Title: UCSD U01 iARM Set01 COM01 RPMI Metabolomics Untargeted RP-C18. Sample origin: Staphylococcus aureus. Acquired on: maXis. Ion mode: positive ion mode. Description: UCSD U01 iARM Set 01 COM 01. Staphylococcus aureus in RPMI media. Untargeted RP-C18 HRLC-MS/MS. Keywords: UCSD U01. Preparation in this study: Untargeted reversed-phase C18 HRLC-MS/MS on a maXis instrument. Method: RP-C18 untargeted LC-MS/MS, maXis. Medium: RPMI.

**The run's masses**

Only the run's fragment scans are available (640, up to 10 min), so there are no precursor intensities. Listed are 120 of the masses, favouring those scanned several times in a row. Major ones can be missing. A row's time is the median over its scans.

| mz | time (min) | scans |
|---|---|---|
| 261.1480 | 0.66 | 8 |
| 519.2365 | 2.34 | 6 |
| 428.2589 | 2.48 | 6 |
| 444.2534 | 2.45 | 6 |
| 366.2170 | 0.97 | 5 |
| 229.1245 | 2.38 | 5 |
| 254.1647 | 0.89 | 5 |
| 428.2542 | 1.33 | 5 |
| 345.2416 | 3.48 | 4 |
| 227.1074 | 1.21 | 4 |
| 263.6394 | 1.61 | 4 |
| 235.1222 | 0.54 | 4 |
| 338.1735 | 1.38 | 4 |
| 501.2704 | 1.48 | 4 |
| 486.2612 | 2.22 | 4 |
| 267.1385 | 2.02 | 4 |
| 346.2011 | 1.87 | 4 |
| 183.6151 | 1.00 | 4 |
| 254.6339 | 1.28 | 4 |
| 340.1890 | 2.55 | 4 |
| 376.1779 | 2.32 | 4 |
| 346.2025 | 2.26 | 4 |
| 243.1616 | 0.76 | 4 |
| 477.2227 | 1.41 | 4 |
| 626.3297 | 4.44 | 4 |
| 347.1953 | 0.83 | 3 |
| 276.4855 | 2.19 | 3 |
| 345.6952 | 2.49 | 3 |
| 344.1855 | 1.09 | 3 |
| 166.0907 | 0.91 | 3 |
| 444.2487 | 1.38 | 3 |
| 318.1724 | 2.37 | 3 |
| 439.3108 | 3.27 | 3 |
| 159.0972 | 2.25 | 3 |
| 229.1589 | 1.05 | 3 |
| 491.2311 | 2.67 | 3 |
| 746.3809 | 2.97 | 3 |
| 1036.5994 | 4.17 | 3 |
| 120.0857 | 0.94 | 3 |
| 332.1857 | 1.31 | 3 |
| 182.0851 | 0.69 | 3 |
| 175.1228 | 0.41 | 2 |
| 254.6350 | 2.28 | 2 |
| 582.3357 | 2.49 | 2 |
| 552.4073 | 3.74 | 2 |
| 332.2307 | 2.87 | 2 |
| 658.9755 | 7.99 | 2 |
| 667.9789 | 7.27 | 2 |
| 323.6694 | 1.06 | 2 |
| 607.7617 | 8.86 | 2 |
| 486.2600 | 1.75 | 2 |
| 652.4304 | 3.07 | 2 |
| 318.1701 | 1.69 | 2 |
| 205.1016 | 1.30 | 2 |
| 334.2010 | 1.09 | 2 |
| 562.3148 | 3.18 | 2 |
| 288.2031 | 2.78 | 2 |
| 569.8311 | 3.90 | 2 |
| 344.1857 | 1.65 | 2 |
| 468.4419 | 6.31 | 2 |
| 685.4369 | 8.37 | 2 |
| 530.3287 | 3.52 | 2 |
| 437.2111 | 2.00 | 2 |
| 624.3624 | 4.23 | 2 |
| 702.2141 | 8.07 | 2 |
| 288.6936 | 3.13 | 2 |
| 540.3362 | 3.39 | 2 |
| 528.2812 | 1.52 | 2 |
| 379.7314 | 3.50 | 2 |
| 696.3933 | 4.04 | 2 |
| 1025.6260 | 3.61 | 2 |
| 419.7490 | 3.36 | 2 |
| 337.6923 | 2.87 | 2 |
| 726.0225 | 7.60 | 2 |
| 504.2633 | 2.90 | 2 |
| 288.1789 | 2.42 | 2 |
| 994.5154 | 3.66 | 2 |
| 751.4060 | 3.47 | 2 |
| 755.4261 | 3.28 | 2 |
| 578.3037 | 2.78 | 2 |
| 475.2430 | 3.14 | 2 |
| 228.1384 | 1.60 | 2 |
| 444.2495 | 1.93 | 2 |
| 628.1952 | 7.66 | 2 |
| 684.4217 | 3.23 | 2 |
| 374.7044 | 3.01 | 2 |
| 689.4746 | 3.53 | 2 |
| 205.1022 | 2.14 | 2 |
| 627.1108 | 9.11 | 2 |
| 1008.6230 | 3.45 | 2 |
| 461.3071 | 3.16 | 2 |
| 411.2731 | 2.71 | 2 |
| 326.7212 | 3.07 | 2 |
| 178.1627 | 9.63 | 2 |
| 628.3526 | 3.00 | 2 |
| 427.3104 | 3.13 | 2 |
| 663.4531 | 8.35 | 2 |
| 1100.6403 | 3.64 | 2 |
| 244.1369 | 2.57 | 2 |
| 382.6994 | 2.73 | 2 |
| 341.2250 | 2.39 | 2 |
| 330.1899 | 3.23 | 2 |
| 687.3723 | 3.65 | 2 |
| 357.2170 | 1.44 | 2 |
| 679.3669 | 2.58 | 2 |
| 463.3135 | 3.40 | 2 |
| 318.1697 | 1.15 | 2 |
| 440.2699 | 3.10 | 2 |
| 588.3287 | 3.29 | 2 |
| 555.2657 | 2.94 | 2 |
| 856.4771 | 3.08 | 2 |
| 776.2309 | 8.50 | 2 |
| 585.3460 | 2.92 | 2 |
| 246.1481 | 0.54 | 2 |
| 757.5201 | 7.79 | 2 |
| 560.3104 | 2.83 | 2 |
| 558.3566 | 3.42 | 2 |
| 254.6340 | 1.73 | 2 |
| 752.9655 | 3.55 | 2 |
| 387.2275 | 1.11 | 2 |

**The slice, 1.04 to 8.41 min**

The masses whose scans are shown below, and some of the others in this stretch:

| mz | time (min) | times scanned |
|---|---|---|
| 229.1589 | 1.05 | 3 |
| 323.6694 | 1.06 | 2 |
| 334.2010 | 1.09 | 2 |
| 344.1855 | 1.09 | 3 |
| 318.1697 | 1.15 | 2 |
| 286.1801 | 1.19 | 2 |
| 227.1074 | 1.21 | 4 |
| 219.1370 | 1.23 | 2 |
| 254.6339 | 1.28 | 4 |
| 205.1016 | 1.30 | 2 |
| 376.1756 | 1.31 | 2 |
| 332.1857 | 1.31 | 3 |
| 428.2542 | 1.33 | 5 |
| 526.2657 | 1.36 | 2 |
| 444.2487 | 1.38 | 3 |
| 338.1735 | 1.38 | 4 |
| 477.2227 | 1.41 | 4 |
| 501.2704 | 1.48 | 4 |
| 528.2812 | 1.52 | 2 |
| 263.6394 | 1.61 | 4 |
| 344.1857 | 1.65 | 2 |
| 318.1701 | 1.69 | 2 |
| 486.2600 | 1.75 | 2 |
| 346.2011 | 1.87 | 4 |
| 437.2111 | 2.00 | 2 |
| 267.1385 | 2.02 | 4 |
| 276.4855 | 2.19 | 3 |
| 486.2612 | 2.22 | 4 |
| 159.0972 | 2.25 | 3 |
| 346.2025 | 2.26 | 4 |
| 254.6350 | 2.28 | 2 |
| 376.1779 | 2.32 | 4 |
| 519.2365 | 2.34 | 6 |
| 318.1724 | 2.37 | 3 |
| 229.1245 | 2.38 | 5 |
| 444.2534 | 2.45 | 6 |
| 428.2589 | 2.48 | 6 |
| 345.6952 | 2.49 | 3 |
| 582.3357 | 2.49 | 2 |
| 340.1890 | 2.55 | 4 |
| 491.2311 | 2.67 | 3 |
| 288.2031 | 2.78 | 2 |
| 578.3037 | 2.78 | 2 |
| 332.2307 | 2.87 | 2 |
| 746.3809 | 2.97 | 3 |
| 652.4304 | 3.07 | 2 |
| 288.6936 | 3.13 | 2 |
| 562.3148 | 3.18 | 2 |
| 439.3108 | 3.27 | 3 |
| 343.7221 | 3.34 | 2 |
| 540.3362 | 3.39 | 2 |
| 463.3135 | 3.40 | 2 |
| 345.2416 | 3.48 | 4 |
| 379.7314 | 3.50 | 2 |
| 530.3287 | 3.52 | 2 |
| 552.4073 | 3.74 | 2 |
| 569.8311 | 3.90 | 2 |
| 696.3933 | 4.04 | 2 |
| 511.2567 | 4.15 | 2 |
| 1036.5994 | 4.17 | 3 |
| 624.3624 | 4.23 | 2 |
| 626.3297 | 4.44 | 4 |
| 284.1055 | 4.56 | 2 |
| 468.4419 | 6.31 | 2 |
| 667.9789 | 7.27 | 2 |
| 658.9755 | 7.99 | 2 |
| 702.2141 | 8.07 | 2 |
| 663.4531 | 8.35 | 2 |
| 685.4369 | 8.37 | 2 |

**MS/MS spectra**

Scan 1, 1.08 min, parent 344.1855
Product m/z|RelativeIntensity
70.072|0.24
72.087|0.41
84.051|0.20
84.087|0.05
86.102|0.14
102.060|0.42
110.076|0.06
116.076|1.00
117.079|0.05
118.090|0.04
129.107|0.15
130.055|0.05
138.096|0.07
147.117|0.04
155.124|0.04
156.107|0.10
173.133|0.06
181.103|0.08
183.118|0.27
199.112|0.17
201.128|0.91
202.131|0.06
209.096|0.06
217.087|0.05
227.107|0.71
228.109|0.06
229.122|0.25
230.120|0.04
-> Ion formula probably C15H26N3O6+. Some main peaks are unassigned, so the spectrum may be mixed.

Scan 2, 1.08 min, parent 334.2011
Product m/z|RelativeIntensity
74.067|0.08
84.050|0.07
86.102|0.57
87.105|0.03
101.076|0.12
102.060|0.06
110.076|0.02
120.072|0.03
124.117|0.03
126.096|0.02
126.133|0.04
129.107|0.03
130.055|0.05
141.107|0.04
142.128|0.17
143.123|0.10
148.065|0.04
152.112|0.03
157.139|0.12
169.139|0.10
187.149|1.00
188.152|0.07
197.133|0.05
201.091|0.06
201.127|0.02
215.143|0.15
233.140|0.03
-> Likely formula C14H27N3O6 ([M+H]+, ion C14H28N3O6+). Some main peaks are unassigned, so the spectrum may be mixed.

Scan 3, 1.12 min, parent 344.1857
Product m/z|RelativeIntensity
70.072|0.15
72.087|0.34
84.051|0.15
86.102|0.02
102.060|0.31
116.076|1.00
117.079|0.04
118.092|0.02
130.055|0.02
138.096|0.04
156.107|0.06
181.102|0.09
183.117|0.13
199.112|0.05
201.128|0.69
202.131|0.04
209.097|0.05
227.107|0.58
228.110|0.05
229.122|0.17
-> Ion formula probably C15H26N3O6+. Some main peaks are unassigned, so the spectrum may be mixed.

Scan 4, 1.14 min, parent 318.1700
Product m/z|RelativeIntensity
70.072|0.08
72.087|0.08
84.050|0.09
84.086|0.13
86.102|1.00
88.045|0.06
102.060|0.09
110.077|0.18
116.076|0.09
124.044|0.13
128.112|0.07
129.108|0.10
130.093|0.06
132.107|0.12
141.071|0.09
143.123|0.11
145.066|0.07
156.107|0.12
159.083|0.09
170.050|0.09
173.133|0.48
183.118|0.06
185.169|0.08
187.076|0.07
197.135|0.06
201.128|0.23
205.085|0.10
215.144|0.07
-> Ion formula probably C13H24N3O6+. The call may need more than this one scan. Some main peaks are unassigned, so the spectrum may be mixed.

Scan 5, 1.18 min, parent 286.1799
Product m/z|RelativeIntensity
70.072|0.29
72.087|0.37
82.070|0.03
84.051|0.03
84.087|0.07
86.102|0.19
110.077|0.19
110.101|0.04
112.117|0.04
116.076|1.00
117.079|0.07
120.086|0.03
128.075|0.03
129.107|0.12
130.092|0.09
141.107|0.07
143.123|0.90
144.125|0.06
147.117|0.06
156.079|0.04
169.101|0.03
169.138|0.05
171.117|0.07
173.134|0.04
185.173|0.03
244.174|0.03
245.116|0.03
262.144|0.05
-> Likely formula C13H23N3O4 ([M+H]+, ion C13H24N3O4+). Some main peaks are unassigned, so the spectrum may be mixed.

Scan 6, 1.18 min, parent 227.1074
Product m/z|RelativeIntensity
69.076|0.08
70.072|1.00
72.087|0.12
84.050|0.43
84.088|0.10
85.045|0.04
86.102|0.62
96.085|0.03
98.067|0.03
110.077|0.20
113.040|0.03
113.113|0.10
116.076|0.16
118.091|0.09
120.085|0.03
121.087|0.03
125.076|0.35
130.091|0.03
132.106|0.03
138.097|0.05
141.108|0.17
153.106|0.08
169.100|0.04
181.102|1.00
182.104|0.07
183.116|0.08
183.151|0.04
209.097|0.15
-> Mass differences fit H2O to 209.097, CH2O2 to 181.102, C3H2O3 to 141.108. No confident formula. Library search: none.

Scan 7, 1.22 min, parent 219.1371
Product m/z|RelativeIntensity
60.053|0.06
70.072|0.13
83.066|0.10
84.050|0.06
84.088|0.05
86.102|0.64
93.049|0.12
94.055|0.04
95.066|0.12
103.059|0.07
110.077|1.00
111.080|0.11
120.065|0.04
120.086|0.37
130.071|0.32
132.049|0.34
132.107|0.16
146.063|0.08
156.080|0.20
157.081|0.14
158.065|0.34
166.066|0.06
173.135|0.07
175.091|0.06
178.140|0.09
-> Ion formula probably C9H19N2O4+. The call may need more than this one scan. Some main peaks are unassigned, so the spectrum may be mixed.

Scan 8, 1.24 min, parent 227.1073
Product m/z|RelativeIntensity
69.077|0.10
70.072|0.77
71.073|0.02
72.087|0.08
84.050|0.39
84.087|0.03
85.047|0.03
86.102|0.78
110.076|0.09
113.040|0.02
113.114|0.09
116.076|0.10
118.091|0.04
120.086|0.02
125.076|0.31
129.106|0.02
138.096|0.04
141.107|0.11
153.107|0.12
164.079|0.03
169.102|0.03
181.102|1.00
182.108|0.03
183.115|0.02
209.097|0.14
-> Mass differences fit H2O to 209.097, CH2O2 to 181.102, C2H2O3 to 153.107, C3H2O3 to 141.107. No confident formula. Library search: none.

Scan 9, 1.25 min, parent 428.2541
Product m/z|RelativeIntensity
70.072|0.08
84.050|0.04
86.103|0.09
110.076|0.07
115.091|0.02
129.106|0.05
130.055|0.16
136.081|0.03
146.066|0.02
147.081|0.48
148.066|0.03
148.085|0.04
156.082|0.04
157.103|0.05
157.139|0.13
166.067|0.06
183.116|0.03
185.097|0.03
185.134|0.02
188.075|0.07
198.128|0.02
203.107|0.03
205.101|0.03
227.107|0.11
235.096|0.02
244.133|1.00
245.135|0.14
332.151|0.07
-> Ion formula probably C19H34N5O6+. (p = 0.62).
Peaks: 147.081 = C10H11O+; 157.103 = C12H13+; 166.067 = C12H8N+; 227.107 = C15H15O2+
Structure candidates for C19H33N5O6 [M+H]+, most likely first: CCC(C)C(NC(=O)C(C)N)C(=O)N1CCCC1C(=O)NC(CCC(N)=O)C(=O)O (in silico) (0.09); CC(C)CC(NC(=O)C(C)N)C(=O)N1CCCC1C(=O)NC(CCC(N)=O)C(=O)O (in silico) (0.04); none of these (0.87)

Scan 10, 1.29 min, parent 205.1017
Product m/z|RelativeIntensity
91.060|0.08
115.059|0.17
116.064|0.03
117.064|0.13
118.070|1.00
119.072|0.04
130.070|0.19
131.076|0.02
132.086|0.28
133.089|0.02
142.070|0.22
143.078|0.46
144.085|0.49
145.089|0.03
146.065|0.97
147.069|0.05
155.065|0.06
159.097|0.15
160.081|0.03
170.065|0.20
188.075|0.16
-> Mass differences fit NH3 to 188.075, H2O + NH3 to 170.065, CH2O2 to 159.097, C2H5NO2 to 130.070. Ranked ion formulas (unconfirmed): C8H17N2O2S+, score 0.85. If right, neutral C8H16N2O2S, [M+H]+. Under C8H17N2O2S+: peaks explained: 188.075 C8H14NO2S+, 170.065 C8H12NOS+, 159.097 C7H15N2S+, 155.065 C7H11N2S+, 146.065 C6H12NOS+, 144.085 C7H14NS+, 142.070 C7H12NS+, 132.086 C6H14NS+, 130.070 C6H12NS+, 118.070 C5H12NS+, 115.059 C6H11S+. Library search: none.

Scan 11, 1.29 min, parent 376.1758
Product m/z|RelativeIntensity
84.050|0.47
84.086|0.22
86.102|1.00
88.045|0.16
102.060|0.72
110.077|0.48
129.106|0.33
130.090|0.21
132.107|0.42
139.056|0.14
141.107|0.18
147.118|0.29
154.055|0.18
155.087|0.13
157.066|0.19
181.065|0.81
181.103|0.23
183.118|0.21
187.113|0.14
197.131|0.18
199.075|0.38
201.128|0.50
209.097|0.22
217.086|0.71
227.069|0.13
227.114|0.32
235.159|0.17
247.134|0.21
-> Likely calcium adduct ion: CaC14H33O7Na+. (p = 0.61)

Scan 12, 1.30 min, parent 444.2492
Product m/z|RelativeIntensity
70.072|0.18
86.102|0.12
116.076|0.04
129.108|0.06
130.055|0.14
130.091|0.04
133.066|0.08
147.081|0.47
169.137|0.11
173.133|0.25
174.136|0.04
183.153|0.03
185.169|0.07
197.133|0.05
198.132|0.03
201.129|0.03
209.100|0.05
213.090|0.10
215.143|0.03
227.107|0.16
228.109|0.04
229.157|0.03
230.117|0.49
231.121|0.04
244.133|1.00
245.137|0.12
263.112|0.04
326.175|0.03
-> Ion formula probably C19H34N5O7+. This scan alone may not settle the call. (p = 0.71).
Peaks: 133.066 = C9H9O+; 147.081 = C10H11O+; 173.133 = C13H17+; 197.133 = C15H17+; 213.090 = C14H13O2+; 227.107 = C15H15O2+; 230.117 = C14H16NO2+; 244.133 = C15H18NO2+; 263.112 = C11H19O7+

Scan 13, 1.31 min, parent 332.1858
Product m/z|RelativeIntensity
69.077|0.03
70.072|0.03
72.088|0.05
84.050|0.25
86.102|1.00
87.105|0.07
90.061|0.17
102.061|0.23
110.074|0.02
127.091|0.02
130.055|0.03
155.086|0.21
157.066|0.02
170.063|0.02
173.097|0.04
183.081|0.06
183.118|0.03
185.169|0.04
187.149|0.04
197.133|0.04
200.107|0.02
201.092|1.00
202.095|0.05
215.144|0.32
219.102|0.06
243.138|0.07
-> Ion formula probably C14H26N3O6+. The call may need more than this one scan. Some main peaks are unassigned, so the spectrum may be mixed.

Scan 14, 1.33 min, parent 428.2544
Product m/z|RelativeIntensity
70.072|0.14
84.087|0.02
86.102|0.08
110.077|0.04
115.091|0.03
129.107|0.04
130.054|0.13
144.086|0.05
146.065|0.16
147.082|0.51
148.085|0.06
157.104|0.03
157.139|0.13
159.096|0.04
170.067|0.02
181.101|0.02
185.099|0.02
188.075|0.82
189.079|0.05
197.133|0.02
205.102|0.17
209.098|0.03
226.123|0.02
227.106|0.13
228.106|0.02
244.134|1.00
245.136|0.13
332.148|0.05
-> Composition C19H34N5O6+; not identified further. This scan alone may not settle the call.

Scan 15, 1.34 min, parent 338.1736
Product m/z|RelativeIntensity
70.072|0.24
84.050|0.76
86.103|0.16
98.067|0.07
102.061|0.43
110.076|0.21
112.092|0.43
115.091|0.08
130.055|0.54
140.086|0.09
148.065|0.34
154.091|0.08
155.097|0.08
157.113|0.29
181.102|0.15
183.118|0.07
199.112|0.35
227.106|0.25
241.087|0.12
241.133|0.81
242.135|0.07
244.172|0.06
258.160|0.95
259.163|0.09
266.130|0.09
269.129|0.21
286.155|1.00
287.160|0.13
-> Ranked ion formulas (unconfirmed): C14H29NO6P+, score 0.23. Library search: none.

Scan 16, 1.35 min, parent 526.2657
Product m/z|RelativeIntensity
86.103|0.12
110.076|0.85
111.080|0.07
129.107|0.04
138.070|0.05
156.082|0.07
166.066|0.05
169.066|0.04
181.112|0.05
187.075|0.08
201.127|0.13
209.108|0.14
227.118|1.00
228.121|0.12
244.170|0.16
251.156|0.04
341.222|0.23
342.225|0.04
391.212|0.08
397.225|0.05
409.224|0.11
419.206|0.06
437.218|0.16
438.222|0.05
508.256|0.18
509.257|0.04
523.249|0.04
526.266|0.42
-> [M+H]+ of C22H35N7O8; a weak lead is CC(C)CC(NC(=O)CNC(=O)C(N)CCC(=O)O)C(=O)NC(Cc1cnc[nH]1)C(=O)NC(C)C(=O)O or something close to it. (p = 0.51). Class: Polypeptides. This scan alone may not settle the call.
Peaks: 156.082 = C11H10N+; 166.066 = C12H8N+; 169.066 = C12H9O+; 187.075 = C12H11O2+; 201.127 = C14H17O+; 209.108 = C14H13N2+; 227.118 = C14H15N2O+; 244.170 = C16H22NO+; 251.156 = C17H19N2+; 419.206 = C19H27N6O5+; 508.256 = C22H34N7O7+ (H2O lost); 526.266 = precursor
Structure candidates for C22H35N7O8 [M+H]+, most likely first: CC(C)CC(NC(=O)CNC(=O)C(N)CCC(=O)O)C(=O)NC(Cc1cnc[nH]1)C(=O)NC(C)C(=O)O (0.22); CCC(C)C(NC(=O)CNC(=O)C(N)CCC(=O)O)C(=O)NC(Cc1cnc[nH]1)C(=O)NC(C)C(=O)O (in silico) (0.03); none of these (0.75)

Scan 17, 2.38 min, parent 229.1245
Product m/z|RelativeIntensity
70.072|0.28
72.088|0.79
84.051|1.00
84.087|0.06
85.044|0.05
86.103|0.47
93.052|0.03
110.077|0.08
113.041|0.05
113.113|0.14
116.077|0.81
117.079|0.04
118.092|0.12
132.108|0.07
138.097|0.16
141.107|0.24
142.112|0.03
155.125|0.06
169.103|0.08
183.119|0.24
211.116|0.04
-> Ion formula probably C12H21O2S+. The call may need more than this one scan. Some main peaks are unassigned, so the spectrum may be mixed.

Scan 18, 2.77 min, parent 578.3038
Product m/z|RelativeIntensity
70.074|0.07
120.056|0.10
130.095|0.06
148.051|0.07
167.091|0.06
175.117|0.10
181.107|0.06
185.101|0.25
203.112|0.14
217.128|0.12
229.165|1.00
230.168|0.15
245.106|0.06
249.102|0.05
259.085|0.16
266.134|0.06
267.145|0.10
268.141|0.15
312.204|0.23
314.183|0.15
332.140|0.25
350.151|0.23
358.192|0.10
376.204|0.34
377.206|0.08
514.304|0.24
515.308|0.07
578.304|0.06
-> Ion formula probably C24H44N5O11+. Another ion of the same compound would help confirm this. (p = 0.64).
Peaks: 120.056 = C6H6N3+; 148.051 = C7H6N3O+; 167.091 = C6H15O5+; 181.107 = C7H17O5+; 203.112 = C7H15N4O3+; 217.128 = C8H17N4O3+; 229.165 = C10H21N4O2+; 249.102 = C16H13N2O+; 266.134 = C9H20N3O6+; 332.140 = C8H22N5O9+; 350.151 = C8H24N5O10+; 358.192 = C11H28N5O8+; 376.204 = C11H30N5O9+; 578.304 = precursor

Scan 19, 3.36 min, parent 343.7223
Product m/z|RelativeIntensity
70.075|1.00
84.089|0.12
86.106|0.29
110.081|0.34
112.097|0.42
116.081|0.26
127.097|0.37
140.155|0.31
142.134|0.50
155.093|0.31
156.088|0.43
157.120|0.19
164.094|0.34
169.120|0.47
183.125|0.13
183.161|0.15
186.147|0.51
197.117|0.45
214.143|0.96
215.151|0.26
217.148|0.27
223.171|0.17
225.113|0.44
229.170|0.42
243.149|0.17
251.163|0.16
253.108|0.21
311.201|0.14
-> No confident formula. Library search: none.

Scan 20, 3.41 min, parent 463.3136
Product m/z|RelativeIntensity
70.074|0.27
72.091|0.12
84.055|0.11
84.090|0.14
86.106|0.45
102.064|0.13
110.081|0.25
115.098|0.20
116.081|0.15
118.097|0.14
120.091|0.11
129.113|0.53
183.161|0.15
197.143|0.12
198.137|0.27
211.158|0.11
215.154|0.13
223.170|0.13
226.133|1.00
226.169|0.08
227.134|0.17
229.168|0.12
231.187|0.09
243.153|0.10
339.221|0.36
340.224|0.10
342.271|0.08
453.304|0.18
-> No confident formula. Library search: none.

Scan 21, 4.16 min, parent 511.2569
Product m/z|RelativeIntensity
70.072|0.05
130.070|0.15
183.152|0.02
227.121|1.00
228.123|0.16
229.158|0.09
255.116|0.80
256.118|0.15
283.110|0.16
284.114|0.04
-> Likely formula C27H34N4O6 ([M+H]+, ion C27H35N4O6+).

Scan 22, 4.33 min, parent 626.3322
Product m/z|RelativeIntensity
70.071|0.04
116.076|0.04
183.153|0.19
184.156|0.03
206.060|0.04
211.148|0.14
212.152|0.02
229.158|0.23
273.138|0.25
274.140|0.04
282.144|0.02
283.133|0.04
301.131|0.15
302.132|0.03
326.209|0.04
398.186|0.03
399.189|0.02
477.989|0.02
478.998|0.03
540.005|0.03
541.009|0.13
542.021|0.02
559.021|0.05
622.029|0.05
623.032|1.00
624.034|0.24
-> Likely formula C31H43N7O7 ([M+H]+, ion C31H44N7O7+). Some main peaks are unassigned, so the spectrum may be mixed.

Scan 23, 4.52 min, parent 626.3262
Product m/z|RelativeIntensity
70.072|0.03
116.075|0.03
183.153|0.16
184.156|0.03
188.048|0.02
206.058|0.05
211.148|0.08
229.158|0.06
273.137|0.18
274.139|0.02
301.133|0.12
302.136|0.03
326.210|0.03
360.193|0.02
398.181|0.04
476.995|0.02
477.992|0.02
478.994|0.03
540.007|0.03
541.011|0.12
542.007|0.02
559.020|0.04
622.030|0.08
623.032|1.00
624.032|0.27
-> Likely formula C31H43N7O7 ([M+H]+, ion C31H44N7O7+). Some main peaks are unassigned, so the spectrum may be mixed.

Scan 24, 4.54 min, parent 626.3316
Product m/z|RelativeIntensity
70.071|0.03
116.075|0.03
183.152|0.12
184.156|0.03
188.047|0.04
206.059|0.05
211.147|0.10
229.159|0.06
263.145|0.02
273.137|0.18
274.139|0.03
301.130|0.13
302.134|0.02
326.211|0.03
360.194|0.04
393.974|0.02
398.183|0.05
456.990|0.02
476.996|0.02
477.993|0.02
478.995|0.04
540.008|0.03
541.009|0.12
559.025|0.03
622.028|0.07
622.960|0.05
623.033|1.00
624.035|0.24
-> Likely formula C31H43N7O7 ([M+H]+, ion C31H44N7O7+). Some main peaks are unassigned, so the spectrum may be mixed.

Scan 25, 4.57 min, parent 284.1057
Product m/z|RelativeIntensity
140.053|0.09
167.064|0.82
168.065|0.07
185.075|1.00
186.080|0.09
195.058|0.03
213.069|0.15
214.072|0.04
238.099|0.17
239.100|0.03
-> Ion formula probably C15H14N3O3+. This scan alone may not settle the call. Some main peaks are unassigned, so the spectrum may be mixed.

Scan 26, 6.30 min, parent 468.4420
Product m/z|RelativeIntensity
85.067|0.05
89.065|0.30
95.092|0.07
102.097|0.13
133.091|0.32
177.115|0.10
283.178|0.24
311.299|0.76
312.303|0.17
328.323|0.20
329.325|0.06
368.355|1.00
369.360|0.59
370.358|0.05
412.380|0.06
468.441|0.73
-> Ion formula probably C29H58NO3+. The call may need more than this one scan.

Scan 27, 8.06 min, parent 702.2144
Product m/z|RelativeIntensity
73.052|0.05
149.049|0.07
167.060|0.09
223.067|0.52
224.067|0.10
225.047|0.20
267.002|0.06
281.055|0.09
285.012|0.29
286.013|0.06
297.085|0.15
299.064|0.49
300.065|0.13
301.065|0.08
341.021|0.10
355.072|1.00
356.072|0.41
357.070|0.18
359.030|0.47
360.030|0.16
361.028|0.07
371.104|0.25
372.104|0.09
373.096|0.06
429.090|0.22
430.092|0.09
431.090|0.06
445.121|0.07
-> Reads as siloxane background ion. (p = 0.95)

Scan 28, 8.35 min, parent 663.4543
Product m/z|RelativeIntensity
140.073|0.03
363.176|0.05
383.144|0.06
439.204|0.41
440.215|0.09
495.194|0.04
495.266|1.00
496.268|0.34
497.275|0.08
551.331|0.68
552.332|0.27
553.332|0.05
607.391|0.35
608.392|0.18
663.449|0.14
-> [M+H]+, C42H63O4P, CC(C)(C)c1cc(C(C)(C)C)ccc1OP(=O)(Oc1ccc(C(C)(C)C)cc1C(C)(C)C)Oc1ccc(C(C)(C)C)cc1C(C)(C)C, Tris(2,4-di-tert-butylphenyl)phosphate [level 2]. Belongs to Organic acids and derivatives / Organic phosphoric acids and derivatives.
Peaks: 383.144 = C22H24O4P+; 439.204 = C26H32O4P+; 495.266 = C30H40O4P+; 551.331 = C34H48O4P+; 607.391 = C38H56O4P+ (C4H8 lost); 663.449 = precursor

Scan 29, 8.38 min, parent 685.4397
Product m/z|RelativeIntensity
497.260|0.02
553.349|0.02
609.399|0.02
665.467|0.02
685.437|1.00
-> Elutes with scan 28, and the two masses fit one molecule, C42H63O4P, as [M+H]+ there and [M+Na]+ here. Likely Tris(2,4-di-tert-butylphenyl)phosphate, CC(C)(C)c1ccc(OP(=O)(Oc2ccc(C(C)(C)C)cc2C(C)(C)C)Oc2ccc(C(C)(C)C)cc2C(C)(C)C)c(C(C)(C)C)c1 (C42H63O4P, [M+Na]+). (p = 0.73). Class: Organic phosphoric acids and derivatives. Another ion of the same compound would help confirm this.
Peaks: 609.399 = C36H59NaO4P+ (C6H4 lost); 685.437 = precursor

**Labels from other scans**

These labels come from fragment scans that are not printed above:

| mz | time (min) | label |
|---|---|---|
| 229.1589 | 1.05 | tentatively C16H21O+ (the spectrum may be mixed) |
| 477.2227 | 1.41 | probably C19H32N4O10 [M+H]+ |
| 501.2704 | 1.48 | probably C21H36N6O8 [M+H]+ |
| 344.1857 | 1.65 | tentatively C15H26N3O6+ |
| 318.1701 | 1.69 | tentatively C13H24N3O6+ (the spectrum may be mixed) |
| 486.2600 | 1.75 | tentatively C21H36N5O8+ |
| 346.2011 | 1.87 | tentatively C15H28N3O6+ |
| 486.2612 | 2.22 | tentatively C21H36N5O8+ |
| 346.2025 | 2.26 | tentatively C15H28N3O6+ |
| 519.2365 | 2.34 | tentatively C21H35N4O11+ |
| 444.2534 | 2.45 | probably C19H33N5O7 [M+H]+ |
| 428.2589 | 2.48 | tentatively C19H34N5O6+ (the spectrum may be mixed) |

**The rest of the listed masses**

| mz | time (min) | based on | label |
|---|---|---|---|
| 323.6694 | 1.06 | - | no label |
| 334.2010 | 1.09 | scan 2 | probably C14H27N3O6 [M+H]+ (the spectrum may be mixed) |
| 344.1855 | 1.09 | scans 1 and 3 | tentatively C15H26N3O6+ (the spectrum may be mixed) |
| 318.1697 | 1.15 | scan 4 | tentatively C13H24N3O6+ (the spectrum may be mixed) |
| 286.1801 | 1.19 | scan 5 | probably C13H23N3O4 [M+H]+ (the spectrum may be mixed) |
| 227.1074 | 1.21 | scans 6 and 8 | no label |
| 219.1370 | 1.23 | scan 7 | tentatively C9H19N2O4+ (the spectrum may be mixed) |
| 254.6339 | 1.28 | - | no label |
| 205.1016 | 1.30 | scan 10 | no label |
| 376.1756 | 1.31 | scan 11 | probably a calcium adduct ion |
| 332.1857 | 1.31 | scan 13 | tentatively C14H26N3O6+ (the spectrum may be mixed) |
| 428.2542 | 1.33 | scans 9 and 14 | tentatively C19H34N5O6+ |
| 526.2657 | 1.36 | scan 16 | tentatively CC(C)CC(NC(=O)CNC(=O)C(N)CCC(=O)O)C(=O)NC(Cc1cnc[nH]1)C(=O)NC(C)C(=O)O or an isomer, C22H35N7O8 [M+H]+ |
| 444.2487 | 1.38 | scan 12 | tentatively C19H34N5O7+ |
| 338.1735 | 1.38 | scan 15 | no label |
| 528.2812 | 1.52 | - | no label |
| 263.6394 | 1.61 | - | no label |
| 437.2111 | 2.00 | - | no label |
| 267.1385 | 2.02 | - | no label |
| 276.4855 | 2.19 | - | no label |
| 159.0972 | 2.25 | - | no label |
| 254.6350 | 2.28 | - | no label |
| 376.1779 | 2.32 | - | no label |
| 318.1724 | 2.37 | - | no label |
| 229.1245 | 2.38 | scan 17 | tentatively C12H21O2S+ (the spectrum may be mixed) |
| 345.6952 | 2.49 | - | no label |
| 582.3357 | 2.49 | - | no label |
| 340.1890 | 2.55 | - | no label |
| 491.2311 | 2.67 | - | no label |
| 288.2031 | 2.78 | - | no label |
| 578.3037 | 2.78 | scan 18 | tentatively C24H44N5O11+ |
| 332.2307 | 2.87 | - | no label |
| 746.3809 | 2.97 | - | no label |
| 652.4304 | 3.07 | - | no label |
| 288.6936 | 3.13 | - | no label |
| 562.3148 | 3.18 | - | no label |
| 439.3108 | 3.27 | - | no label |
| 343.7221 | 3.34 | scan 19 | no label |
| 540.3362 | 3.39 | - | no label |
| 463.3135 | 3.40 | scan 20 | no label |
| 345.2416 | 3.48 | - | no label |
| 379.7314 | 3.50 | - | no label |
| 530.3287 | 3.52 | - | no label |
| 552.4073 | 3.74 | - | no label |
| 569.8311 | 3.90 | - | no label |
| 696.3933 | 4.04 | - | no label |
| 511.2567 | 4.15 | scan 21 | probably C27H34N4O6 [M+H]+ |
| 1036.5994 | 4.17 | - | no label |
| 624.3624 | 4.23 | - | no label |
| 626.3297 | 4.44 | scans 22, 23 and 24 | probably C31H43N7O7 [M+H]+ (the spectrum may be mixed) |
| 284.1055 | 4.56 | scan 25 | tentatively C15H14N3O3+ (the spectrum may be mixed) |
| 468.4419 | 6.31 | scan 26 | tentatively C29H58NO3+ |
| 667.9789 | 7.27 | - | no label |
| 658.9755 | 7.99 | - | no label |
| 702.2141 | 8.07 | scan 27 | probably a siloxane background ion |
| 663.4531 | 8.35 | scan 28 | putatively Tris(2,4-di-tert-butylphenyl)phosphate, C42H63O4P [M+H]+, usually a lab contaminant |
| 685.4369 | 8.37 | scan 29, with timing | probably [M+Na]+ of the molecule that gives 663.4531 (putatively Tris(2,4-di-tert-butylphenyl)phosphate), usually a lab contaminant |

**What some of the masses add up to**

- At 8.35 min, 2 masses probably come from one molecule, putatively Tris(2,4-di-tert-butylphenyl)phosphate (C42H63O4P), usually a lab contaminant: 663.4531 [M+H]+ and 685.4369 [M+Na]+.